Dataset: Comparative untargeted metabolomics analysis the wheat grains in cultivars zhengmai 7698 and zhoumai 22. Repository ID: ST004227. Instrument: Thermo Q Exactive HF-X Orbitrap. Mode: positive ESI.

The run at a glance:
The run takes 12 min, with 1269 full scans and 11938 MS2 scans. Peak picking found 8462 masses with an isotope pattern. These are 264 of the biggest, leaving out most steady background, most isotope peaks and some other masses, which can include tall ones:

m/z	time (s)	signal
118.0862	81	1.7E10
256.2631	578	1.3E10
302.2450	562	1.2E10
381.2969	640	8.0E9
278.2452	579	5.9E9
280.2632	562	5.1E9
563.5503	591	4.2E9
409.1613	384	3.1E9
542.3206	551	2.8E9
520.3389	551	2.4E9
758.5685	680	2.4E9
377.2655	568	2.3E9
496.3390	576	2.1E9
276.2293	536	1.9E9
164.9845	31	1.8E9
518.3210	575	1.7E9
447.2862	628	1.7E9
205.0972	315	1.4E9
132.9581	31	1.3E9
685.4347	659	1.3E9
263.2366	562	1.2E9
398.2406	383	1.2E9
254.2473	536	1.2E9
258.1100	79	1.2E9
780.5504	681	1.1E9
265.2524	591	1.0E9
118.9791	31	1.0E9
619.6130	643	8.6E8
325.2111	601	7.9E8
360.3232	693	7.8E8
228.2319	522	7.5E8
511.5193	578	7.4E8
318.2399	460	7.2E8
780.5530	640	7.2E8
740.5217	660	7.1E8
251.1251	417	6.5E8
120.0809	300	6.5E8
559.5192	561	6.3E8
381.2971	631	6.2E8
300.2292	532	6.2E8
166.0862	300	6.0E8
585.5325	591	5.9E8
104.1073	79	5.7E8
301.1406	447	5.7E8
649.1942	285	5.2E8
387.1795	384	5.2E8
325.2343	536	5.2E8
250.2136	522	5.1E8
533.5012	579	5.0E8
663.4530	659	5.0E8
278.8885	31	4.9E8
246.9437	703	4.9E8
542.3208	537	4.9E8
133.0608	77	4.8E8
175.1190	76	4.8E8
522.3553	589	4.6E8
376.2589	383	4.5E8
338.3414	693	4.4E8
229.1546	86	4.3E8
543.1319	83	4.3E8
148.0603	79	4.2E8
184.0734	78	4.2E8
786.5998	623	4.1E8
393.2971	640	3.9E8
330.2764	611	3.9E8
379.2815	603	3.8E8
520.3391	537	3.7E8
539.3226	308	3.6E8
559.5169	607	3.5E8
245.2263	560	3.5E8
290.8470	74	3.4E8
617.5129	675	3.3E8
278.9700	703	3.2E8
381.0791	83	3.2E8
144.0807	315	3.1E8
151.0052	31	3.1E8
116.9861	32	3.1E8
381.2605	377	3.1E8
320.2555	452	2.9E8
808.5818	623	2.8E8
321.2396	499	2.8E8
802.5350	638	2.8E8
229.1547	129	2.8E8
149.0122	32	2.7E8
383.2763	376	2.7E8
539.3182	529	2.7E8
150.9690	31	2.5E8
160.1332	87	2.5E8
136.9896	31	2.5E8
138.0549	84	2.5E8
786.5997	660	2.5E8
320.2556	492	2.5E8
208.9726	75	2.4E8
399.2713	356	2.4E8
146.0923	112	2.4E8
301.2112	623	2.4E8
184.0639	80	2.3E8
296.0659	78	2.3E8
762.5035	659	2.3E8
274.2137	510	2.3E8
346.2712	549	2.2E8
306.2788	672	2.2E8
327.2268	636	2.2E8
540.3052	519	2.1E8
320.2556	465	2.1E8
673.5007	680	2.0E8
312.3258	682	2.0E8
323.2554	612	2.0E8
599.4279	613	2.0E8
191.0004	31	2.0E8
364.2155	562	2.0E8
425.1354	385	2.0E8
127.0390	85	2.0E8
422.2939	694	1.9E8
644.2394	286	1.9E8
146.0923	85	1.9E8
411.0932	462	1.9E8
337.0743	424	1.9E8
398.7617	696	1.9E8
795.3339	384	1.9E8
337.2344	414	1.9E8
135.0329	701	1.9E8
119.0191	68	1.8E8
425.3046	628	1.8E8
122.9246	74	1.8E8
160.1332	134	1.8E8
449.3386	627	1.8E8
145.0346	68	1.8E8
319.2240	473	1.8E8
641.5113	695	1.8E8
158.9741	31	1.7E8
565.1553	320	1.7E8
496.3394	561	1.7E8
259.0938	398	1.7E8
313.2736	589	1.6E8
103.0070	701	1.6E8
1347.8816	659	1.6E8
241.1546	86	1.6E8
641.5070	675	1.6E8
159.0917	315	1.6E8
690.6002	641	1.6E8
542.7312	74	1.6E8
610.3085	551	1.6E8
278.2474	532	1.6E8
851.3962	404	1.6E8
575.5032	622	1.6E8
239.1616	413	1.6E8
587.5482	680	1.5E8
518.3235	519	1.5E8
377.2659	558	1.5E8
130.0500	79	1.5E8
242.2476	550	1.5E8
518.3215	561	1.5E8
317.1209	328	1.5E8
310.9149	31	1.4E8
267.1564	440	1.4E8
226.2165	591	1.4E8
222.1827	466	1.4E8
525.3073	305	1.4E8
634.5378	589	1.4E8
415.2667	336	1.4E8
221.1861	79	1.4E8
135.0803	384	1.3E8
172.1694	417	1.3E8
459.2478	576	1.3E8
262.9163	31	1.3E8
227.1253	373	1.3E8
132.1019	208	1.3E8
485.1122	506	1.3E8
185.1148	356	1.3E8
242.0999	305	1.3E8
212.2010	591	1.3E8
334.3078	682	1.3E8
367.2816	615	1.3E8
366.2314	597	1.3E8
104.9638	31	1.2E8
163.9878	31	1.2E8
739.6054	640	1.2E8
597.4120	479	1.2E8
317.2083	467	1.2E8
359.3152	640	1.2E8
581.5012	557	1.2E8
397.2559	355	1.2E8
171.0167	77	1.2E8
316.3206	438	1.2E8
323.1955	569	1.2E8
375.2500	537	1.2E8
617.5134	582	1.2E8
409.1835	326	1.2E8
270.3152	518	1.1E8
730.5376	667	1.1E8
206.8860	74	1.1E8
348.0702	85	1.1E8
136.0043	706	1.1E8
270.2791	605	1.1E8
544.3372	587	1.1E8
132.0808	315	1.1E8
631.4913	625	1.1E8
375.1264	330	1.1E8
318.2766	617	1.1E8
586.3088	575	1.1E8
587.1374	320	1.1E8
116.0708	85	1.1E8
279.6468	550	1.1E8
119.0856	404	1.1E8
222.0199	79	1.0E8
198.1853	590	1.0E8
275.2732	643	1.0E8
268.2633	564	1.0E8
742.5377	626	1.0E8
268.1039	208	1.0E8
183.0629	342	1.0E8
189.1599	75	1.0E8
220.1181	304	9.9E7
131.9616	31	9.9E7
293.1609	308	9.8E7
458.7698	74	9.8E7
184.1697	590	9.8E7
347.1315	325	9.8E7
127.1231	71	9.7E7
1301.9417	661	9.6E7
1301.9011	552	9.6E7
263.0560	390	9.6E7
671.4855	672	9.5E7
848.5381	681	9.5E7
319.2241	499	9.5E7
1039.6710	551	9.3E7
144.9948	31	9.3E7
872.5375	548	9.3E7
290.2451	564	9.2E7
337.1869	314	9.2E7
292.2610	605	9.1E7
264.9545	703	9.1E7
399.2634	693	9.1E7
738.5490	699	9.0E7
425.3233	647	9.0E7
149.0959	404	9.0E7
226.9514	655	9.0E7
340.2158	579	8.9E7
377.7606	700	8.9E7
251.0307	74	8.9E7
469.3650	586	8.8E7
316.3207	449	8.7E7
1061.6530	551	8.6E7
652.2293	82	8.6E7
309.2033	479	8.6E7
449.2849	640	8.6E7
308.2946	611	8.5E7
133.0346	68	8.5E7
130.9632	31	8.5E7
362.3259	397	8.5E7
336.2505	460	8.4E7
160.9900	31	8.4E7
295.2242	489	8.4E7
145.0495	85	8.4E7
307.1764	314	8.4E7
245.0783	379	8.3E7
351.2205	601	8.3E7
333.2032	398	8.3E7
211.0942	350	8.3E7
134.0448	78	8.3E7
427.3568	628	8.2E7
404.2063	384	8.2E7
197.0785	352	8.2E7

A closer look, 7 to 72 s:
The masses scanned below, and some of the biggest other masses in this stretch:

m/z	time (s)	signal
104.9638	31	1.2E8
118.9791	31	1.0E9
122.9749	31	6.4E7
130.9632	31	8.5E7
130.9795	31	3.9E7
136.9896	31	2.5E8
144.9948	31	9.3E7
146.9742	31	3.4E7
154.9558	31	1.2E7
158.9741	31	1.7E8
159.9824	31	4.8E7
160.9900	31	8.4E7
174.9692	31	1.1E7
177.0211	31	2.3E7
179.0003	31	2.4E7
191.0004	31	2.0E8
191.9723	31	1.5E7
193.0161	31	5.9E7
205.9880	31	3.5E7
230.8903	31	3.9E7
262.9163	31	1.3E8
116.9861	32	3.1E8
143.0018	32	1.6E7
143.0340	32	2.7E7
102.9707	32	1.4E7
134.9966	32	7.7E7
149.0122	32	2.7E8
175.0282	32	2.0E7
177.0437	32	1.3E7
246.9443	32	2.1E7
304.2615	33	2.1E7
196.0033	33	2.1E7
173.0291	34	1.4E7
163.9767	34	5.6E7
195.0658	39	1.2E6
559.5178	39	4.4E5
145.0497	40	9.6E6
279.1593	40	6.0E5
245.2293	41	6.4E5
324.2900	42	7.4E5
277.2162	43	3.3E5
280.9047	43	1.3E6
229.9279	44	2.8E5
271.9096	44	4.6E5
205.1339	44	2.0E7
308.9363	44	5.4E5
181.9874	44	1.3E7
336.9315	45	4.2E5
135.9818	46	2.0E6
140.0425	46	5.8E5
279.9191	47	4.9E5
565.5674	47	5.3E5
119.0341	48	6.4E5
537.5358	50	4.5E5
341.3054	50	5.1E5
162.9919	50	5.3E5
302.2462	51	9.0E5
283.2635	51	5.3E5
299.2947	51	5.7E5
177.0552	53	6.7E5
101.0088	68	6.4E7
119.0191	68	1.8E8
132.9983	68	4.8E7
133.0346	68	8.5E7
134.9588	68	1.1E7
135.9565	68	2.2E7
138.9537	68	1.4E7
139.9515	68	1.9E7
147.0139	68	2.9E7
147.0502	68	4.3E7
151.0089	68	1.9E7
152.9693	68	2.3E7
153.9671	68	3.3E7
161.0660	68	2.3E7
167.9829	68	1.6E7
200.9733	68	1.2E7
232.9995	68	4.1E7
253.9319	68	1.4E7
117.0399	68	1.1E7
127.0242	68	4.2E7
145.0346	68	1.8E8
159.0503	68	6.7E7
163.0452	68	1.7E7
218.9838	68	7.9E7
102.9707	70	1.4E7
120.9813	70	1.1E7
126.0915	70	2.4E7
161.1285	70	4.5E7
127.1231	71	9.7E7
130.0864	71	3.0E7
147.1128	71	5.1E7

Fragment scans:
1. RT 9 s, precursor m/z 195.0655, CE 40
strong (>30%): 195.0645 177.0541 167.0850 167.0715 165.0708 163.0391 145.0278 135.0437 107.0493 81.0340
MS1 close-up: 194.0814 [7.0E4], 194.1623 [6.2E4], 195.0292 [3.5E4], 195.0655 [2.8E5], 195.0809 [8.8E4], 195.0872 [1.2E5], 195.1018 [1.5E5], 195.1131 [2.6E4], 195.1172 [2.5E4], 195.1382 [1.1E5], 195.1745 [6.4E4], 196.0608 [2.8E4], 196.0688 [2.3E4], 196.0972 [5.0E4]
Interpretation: The ion is C10H11O4+.
Structure candidates for C10H10O4 [M+H]+, most likely first:
  Methyl 2,5-dihydroxycinnamate, COC(=O)C=Cc1cc(O)ccc1O: 0.11
  Methyl caffeate, COC(=O)C=Cc1ccc(O)c(O)c1: 0.04
  other: 0.85
Peak formulas, by exact mass:
  m/z 81.0340 C5H5O+
  m/z 107.0493 C7H7O+ loss of C3H4O3
  m/z 135.0437 C8H7O2+ loss of C2H4O2
  m/z 145.0278 C9H5O2+
  m/z 163.0391 C9H7O3+ loss of CH4O
  m/z 167.0715 C9H11O3+ loss of CO
  m/z 177.0541 C10H9O3+ loss of H2O
  m/z 195.0645 C10H11O4+ (precursor)

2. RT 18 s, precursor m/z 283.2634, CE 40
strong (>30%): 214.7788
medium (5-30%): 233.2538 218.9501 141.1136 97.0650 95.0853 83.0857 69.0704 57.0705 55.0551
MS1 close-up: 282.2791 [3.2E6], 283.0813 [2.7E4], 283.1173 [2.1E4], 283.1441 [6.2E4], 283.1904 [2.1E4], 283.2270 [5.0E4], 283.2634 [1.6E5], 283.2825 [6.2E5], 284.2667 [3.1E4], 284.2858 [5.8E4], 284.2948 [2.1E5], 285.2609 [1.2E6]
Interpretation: Tentative composition C18H35O2+. Some main peaks are unassigned, so the spectrum may be mixed. The spectrum may be mixed.

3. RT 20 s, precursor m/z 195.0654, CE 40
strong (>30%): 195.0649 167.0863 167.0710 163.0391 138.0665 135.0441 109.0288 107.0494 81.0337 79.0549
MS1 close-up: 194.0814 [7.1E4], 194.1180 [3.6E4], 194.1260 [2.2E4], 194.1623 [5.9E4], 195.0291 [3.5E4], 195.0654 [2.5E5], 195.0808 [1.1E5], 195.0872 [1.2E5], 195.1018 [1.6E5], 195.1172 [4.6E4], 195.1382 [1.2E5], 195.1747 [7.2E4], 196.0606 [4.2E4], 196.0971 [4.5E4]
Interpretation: The ion is C10H11O4+. The spectrum may be mixed.
Peak formulas, by exact mass:
  m/z 79.0549 C6H7+
  m/z 81.0337 C5H5O+
  m/z 107.0494 C7H7O+ loss of C3H4O3
  m/z 109.0288 C6H5O2+ loss of C4H6O2
  m/z 135.0441 C8H7O2+ loss of C2H4O2
  m/z 163.0391 C9H7O3+ loss of CH4O
  m/z 167.0710 C9H11O3+ loss of CO
  m/z 195.0649 C10H11O4+ (precursor)

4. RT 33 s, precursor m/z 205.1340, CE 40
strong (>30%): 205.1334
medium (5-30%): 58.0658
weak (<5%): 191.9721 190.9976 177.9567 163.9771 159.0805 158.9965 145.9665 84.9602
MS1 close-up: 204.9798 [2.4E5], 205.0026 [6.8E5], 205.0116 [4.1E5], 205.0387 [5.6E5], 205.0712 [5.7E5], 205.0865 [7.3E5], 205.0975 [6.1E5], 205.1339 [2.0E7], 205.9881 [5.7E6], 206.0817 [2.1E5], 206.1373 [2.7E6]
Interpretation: Tentative composition C12H17N2O+. The call may need more than this one scan.
Structure candidates for C12H16N2O [M+H]+, most likely first:
  N-Methylcytisine, CN1CC2CC(C1)c1cccc(=O)n1C2: 0.36
  other: 0.64
Peak formulas, by exact mass:
  m/z 58.0658 C3H8N+
  m/z 159.0805 C11H11O+ loss of CH6N2
  m/z 205.1334 C12H17N2O+ (precursor)

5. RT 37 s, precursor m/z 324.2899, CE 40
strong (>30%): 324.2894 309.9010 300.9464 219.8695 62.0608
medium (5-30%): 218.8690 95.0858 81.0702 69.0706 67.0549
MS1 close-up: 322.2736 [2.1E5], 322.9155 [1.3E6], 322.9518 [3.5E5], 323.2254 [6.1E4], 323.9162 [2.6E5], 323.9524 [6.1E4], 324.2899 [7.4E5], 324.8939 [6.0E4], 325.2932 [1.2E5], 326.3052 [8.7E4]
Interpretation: N-acylethanolamine; NAE 18:2; C20H37NO2; [M+H]+.
Peak formulas, by exact mass:
  m/z 62.0608 C2H8NO+
  m/z 67.0549 C5H7+
  m/z 69.0706 C5H9+
  m/z 81.0702 C6H9+
  m/z 95.0858 C7H11+
  m/z 324.2894 C20H38NO2+ (precursor)

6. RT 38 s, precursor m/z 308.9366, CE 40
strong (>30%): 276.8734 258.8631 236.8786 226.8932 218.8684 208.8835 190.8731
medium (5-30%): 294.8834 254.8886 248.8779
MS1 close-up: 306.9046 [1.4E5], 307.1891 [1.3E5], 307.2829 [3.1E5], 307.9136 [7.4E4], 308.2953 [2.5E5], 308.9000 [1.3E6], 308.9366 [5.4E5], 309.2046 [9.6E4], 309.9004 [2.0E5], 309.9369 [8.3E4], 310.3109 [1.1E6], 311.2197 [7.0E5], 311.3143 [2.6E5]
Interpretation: Reads as inorganic or metal-containing ion. The spectrum may be mixed.

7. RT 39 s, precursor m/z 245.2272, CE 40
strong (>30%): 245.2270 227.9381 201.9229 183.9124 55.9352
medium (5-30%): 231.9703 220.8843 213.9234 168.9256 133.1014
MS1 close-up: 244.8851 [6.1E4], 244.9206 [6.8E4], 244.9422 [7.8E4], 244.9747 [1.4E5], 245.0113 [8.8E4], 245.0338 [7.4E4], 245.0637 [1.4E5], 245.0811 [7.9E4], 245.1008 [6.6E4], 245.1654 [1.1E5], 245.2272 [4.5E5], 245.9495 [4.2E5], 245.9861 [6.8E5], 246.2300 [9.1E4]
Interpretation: Small ions: 133.1014 C10H13+. The spectrum may be mixed.

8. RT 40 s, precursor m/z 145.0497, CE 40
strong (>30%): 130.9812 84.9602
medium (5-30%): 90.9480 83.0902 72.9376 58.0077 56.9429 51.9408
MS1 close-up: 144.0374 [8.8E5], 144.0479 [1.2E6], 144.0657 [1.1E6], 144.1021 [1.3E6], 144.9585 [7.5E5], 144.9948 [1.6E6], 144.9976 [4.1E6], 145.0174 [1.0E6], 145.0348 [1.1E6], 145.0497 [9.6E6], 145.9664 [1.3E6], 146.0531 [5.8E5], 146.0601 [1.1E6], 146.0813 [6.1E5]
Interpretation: Reads as inorganic or metal-containing ion. The spectrum may be mixed.

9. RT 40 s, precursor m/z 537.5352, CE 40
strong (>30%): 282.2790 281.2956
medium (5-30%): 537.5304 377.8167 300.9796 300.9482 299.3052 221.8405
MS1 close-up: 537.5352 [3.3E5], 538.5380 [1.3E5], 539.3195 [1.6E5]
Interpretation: Tentatively N-[2-(hexadecanoylamino)ethyl]hexadecanamide, CCCCCCCCCCCCCCCC(=O)NCCNC(=O)CCCCCCCCCCCCCCC or a related isomer (C34H68N2O2, [M+H]+).
Structure candidates for C34H68N2O2 [M+H]+, most likely first:
  N-[2-(hexadecanoylamino)ethyl]hexadecanamide, CCCCCCCCCCCCCCCC(=O)NCCNC(=O)CCCCCCCCCCCCCCC: 0.42
  2-hexyl-N-[2-(2-hexyldecanoylamino)ethyl]decanamide, CCCCCCCCC(CCCCCC)C(=O)NCCNC(=O)C(CCCCCC)CCCCCCCC: 0.04
  other: 0.54
Peak formulas, by exact mass:
  m/z 281.2956 C18H37N2+
  m/z 282.2790 C18H36NO+
  m/z 299.3052 C18H39N2O+
  m/z 537.5304 C34H69N2O2+ (precursor)

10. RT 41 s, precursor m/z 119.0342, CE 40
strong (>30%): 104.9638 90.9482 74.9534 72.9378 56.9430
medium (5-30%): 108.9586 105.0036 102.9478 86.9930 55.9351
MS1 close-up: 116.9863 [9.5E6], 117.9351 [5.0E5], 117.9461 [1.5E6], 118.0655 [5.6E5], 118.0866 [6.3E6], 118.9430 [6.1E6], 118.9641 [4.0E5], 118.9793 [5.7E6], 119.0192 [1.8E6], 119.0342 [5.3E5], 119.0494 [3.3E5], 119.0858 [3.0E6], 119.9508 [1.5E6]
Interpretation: Reads as inorganic or metal-containing ion. The spectrum may be mixed.

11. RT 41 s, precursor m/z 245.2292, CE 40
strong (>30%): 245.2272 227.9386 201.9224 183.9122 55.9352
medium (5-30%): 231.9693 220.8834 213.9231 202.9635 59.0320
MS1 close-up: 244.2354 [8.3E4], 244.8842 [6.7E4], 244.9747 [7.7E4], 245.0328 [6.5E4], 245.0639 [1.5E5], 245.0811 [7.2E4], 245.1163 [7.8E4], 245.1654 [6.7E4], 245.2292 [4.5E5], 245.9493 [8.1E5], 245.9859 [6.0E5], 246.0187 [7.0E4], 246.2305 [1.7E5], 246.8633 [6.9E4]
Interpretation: Unassigned. The spectrum may be mixed.

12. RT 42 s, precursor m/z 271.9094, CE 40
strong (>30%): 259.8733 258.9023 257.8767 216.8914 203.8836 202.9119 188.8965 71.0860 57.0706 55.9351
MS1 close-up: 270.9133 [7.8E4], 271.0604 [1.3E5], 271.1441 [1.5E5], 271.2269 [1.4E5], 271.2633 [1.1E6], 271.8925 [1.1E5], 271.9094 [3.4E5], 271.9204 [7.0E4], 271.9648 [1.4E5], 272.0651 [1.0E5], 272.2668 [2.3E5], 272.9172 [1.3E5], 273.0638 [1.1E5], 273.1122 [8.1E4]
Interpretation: Reads as inorganic or metal-containing ion. The spectrum may be mixed.

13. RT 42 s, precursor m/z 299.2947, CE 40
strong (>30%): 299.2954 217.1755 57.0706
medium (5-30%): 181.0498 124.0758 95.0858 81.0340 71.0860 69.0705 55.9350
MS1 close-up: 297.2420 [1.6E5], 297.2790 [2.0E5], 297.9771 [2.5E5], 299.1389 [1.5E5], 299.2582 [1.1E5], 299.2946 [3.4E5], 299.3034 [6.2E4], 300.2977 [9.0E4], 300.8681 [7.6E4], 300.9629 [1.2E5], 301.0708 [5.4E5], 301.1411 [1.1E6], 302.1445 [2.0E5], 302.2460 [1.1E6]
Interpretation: Tentative composition C19H39O2+.

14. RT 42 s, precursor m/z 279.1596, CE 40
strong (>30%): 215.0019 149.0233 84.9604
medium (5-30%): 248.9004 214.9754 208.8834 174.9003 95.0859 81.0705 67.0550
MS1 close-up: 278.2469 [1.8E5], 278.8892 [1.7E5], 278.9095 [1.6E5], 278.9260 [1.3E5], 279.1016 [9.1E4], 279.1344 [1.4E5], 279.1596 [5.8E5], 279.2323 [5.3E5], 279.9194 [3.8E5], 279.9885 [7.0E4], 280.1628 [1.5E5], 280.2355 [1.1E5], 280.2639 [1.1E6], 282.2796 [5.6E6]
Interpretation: The ion is C16H23O4+. Some main peaks are unassigned, so the spectrum may be mixed. The spectrum may be mixed.

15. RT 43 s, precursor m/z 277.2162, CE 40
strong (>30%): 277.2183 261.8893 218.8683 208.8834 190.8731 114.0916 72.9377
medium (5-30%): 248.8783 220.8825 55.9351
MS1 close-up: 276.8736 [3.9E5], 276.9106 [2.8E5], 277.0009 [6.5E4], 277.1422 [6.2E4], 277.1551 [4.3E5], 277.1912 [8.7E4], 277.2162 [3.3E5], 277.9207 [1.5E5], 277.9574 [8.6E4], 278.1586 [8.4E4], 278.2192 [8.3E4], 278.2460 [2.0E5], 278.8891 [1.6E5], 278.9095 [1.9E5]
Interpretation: Reads as inorganic or metal-containing ion. The spectrum may be mixed.

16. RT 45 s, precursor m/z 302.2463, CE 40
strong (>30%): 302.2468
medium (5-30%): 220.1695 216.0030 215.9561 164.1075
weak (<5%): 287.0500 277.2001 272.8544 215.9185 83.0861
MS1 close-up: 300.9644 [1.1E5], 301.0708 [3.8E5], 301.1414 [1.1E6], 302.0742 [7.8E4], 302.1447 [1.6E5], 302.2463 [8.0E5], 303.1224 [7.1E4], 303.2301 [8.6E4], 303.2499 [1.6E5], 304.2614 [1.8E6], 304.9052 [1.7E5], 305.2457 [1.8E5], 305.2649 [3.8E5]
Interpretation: Tentative composition C20H32NO+.

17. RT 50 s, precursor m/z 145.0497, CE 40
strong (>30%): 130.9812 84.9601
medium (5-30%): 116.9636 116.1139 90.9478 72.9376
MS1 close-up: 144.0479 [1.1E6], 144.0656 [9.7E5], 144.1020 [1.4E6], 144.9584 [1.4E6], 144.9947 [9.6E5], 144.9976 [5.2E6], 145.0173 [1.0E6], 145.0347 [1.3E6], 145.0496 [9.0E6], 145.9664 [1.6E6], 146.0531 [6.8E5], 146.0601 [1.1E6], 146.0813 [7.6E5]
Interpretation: Reads as inorganic or metal-containing ion. The spectrum may be mixed.

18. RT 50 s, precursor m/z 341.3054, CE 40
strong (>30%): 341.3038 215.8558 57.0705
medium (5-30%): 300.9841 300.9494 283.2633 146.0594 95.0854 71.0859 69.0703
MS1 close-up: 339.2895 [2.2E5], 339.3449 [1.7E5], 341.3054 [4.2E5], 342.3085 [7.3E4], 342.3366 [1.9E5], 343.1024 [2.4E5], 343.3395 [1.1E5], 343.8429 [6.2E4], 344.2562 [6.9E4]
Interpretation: Tentative composition C21H41O3+.

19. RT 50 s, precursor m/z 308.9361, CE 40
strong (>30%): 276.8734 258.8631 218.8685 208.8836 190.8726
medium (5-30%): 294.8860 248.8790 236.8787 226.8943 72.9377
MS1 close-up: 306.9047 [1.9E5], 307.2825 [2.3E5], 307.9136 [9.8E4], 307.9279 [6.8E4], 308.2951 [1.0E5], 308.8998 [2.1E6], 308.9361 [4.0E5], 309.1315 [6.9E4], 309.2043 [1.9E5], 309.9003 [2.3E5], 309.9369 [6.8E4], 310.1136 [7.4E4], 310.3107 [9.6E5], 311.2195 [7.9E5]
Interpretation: Reads as inorganic or metal-containing ion. The spectrum may be mixed.

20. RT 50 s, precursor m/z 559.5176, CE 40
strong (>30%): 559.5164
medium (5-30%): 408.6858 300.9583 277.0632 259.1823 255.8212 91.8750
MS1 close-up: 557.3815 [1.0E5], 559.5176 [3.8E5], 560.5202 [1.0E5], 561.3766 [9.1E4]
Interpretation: The ion is C34H68N2NaO2+. This ion alone may not settle the call.

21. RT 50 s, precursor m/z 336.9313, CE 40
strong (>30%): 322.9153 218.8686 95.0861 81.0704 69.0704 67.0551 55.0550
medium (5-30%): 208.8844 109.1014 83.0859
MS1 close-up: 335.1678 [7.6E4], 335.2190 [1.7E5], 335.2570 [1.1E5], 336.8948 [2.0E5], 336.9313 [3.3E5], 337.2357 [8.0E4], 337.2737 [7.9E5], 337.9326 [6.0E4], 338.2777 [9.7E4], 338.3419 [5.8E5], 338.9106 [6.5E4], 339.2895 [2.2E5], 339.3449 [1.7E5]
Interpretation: Probably not a sample metabolite as such: iron adduct ion, Fe2C4H16NO7Cl+. The spectrum may be mixed.

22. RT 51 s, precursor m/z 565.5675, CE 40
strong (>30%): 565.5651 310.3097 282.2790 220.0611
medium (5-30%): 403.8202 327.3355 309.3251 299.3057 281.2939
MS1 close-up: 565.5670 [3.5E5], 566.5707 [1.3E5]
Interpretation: Tentatively N-[2-(hexadecanoylamino)ethyl]octadecanamide, CCCCCCCCCCCCCCCCCC(=O)NCCNC(=O)CCCCCCCCCCCCCCC or a related isomer (C36H72N2O2, [M+H]+). A better scan would help confirm this.
Peak formulas, by exact mass:
  m/z 282.2790 C18H36NO+
  m/z 299.3057 C18H39N2O+
  m/z 310.3097 C20H40NO+
  m/z 565.5651 C36H73N2O2+ (precursor)

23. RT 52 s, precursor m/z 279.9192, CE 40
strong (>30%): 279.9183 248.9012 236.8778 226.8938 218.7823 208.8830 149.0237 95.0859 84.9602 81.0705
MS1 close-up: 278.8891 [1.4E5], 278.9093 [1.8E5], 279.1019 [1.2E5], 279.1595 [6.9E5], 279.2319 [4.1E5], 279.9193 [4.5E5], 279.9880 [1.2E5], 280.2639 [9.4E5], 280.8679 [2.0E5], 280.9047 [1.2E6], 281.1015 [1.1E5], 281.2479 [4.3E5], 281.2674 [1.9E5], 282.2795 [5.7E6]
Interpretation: No annotation. The spectrum may be mixed.

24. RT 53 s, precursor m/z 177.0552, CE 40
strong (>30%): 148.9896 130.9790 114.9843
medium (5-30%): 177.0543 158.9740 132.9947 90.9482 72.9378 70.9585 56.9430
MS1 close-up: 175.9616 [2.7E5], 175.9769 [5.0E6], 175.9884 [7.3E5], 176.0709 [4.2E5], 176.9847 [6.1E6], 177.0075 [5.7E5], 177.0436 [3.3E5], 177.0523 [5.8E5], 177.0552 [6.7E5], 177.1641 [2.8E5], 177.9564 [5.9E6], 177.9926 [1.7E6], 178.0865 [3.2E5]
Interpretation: Tentative composition C10H9O3+. May be an in-source fragment. Some main peaks are unassigned, so the spectrum may be mixed. The spectrum may be mixed.

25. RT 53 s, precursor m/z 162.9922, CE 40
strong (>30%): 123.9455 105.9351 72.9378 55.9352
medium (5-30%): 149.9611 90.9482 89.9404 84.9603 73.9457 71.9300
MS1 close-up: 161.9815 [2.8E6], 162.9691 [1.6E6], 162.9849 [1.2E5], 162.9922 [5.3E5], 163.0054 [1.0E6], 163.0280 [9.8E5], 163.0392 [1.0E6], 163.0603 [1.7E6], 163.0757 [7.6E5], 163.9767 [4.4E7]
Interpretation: Reads as inorganic or metal-containing ion. The spectrum may be mixed.

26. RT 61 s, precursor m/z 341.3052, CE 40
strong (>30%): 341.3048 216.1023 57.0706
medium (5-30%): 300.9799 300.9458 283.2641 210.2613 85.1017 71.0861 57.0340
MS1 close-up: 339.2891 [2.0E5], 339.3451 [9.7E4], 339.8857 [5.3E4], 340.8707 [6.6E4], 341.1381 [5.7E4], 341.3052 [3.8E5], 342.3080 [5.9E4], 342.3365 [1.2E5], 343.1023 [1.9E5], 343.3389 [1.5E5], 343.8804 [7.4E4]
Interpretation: Tentative composition C21H41O3+.

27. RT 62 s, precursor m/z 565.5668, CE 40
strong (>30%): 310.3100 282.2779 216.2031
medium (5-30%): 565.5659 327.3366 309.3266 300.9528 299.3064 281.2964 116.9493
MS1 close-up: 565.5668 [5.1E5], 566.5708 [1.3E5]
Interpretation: Likely formula C36H72N2O2 ([M+H]+, ion C36H73N2O2+).

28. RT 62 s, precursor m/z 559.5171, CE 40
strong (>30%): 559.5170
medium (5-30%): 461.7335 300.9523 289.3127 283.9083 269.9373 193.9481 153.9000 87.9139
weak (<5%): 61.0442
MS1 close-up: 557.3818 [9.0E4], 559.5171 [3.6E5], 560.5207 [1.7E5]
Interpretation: The ion is C34H68N2NaO2+. This ion alone may not settle the call.

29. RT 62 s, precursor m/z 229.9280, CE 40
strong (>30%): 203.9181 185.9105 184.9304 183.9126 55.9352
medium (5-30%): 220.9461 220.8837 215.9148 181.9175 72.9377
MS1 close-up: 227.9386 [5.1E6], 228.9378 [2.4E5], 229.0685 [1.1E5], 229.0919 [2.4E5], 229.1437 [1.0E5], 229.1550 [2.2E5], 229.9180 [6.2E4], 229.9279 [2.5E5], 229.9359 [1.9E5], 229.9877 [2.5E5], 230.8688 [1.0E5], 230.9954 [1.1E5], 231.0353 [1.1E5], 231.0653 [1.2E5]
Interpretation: Reads as inorganic or metal-containing ion. The spectrum may be mixed.

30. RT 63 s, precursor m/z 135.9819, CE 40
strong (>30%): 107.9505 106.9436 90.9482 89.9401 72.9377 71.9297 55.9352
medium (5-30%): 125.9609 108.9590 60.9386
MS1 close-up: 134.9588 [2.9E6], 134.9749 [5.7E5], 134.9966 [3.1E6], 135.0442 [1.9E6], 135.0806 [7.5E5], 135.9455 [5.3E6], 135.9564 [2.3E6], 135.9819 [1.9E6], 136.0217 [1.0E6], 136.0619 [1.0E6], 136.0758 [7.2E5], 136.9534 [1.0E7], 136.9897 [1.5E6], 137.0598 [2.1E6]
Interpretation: Reads as inorganic or metal-containing ion. The spectrum may be mixed.

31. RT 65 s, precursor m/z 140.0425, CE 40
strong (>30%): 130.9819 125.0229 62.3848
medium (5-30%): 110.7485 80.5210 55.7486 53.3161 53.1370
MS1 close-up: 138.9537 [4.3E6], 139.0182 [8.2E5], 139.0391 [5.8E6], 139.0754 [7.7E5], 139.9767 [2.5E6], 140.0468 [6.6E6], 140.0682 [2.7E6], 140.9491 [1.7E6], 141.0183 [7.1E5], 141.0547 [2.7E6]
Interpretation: Tentative composition C7H7O3+. The selected precursor is its M+1 isotope peak. The spectrum may be mixed.

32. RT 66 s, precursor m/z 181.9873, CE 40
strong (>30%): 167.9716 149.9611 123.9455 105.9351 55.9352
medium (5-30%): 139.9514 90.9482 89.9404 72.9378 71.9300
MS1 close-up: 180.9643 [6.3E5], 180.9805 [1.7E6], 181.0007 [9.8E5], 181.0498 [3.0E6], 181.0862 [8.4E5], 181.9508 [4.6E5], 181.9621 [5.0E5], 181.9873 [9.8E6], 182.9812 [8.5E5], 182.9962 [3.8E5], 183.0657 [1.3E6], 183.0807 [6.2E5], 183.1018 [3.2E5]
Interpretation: Reads as inorganic or metal-containing ion.

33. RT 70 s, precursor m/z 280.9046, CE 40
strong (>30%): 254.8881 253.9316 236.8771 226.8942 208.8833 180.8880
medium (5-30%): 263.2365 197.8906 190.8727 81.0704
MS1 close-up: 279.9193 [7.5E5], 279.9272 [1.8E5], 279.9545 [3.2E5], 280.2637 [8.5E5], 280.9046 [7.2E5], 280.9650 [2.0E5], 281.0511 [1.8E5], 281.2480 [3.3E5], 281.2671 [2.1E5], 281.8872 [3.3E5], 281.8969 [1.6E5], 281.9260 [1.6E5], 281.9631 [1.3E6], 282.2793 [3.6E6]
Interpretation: Reads as inorganic or metal-containing ion. The spectrum may be mixed.

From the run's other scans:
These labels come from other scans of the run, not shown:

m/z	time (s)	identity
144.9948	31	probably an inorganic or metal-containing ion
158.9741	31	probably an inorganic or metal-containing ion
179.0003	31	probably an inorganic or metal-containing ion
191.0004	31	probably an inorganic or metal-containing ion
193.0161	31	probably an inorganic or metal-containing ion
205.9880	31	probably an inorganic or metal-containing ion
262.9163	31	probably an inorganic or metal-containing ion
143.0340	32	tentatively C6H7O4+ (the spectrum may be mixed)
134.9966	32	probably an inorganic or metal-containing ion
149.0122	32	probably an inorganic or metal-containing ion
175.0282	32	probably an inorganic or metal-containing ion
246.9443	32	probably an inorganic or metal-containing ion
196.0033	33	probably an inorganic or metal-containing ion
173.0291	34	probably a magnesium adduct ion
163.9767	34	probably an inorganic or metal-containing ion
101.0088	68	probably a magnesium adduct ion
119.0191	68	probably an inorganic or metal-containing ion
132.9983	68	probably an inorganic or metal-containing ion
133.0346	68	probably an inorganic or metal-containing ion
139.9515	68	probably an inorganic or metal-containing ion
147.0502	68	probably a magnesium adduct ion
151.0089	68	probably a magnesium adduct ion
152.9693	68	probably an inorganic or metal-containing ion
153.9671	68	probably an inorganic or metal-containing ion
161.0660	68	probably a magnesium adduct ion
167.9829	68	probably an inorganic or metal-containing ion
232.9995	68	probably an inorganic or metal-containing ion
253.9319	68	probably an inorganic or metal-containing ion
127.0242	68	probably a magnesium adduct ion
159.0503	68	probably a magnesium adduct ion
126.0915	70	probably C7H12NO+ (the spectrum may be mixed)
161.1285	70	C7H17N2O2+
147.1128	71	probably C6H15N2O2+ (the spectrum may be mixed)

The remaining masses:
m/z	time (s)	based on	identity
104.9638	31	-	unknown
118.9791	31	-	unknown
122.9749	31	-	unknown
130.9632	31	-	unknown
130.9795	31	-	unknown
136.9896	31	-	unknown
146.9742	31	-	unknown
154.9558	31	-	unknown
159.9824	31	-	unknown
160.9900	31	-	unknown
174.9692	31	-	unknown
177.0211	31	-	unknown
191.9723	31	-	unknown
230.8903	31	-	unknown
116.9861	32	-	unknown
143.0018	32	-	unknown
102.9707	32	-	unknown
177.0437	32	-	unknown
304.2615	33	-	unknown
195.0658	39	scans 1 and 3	C10H11O4+
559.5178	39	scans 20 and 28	probably C34H68N2NaO2+
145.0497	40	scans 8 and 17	probably an inorganic or metal-containing ion
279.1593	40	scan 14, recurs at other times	probably C16H23O4+ (the spectrum may be mixed) (perhaps background, or a peak's tail)
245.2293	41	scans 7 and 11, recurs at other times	unknown (perhaps background, or a peak's tail)
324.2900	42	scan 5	NAE 18:2, C20H37NO2 [M+H]+
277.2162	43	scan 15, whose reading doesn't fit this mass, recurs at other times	unknown (perhaps background, or a peak's tail)
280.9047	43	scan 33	probably an inorganic or metal-containing ion
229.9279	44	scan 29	probably an inorganic or metal-containing ion
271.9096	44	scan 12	probably an inorganic or metal-containing ion
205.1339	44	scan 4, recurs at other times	tentatively C12H17N2O+ (perhaps background, or a peak's tail)
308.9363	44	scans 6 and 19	probably an inorganic or metal-containing ion
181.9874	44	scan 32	probably an inorganic or metal-containing ion
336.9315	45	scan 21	probably an iron adduct ion
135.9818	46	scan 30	probably an inorganic or metal-containing ion
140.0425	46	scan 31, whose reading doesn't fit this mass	unknown
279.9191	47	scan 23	unknown
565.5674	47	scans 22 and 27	tentatively N-[2-(hexadecanoylamino)ethyl]octadecanamide or an isomer, C36H72N2O2 [M+H]+, usually a lab contaminant
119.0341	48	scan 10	probably an inorganic or metal-containing ion
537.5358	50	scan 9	tentatively N-[2-(hexadecanoylamino)ethyl]hexadecanamide or an isomer, C34H68N2O2 [M+H]+, usually a lab contaminant
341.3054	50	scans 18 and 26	tentatively C21H41O3+
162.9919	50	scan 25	probably an inorganic or metal-containing ion
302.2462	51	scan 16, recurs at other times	tentatively C20H32NO+ (perhaps background, or a peak's tail)
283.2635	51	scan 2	tentatively C18H35O2+ (the spectrum may be mixed)
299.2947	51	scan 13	tentatively C19H39O2+
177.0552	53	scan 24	tentatively C10H9O3+ (the spectrum may be mixed)
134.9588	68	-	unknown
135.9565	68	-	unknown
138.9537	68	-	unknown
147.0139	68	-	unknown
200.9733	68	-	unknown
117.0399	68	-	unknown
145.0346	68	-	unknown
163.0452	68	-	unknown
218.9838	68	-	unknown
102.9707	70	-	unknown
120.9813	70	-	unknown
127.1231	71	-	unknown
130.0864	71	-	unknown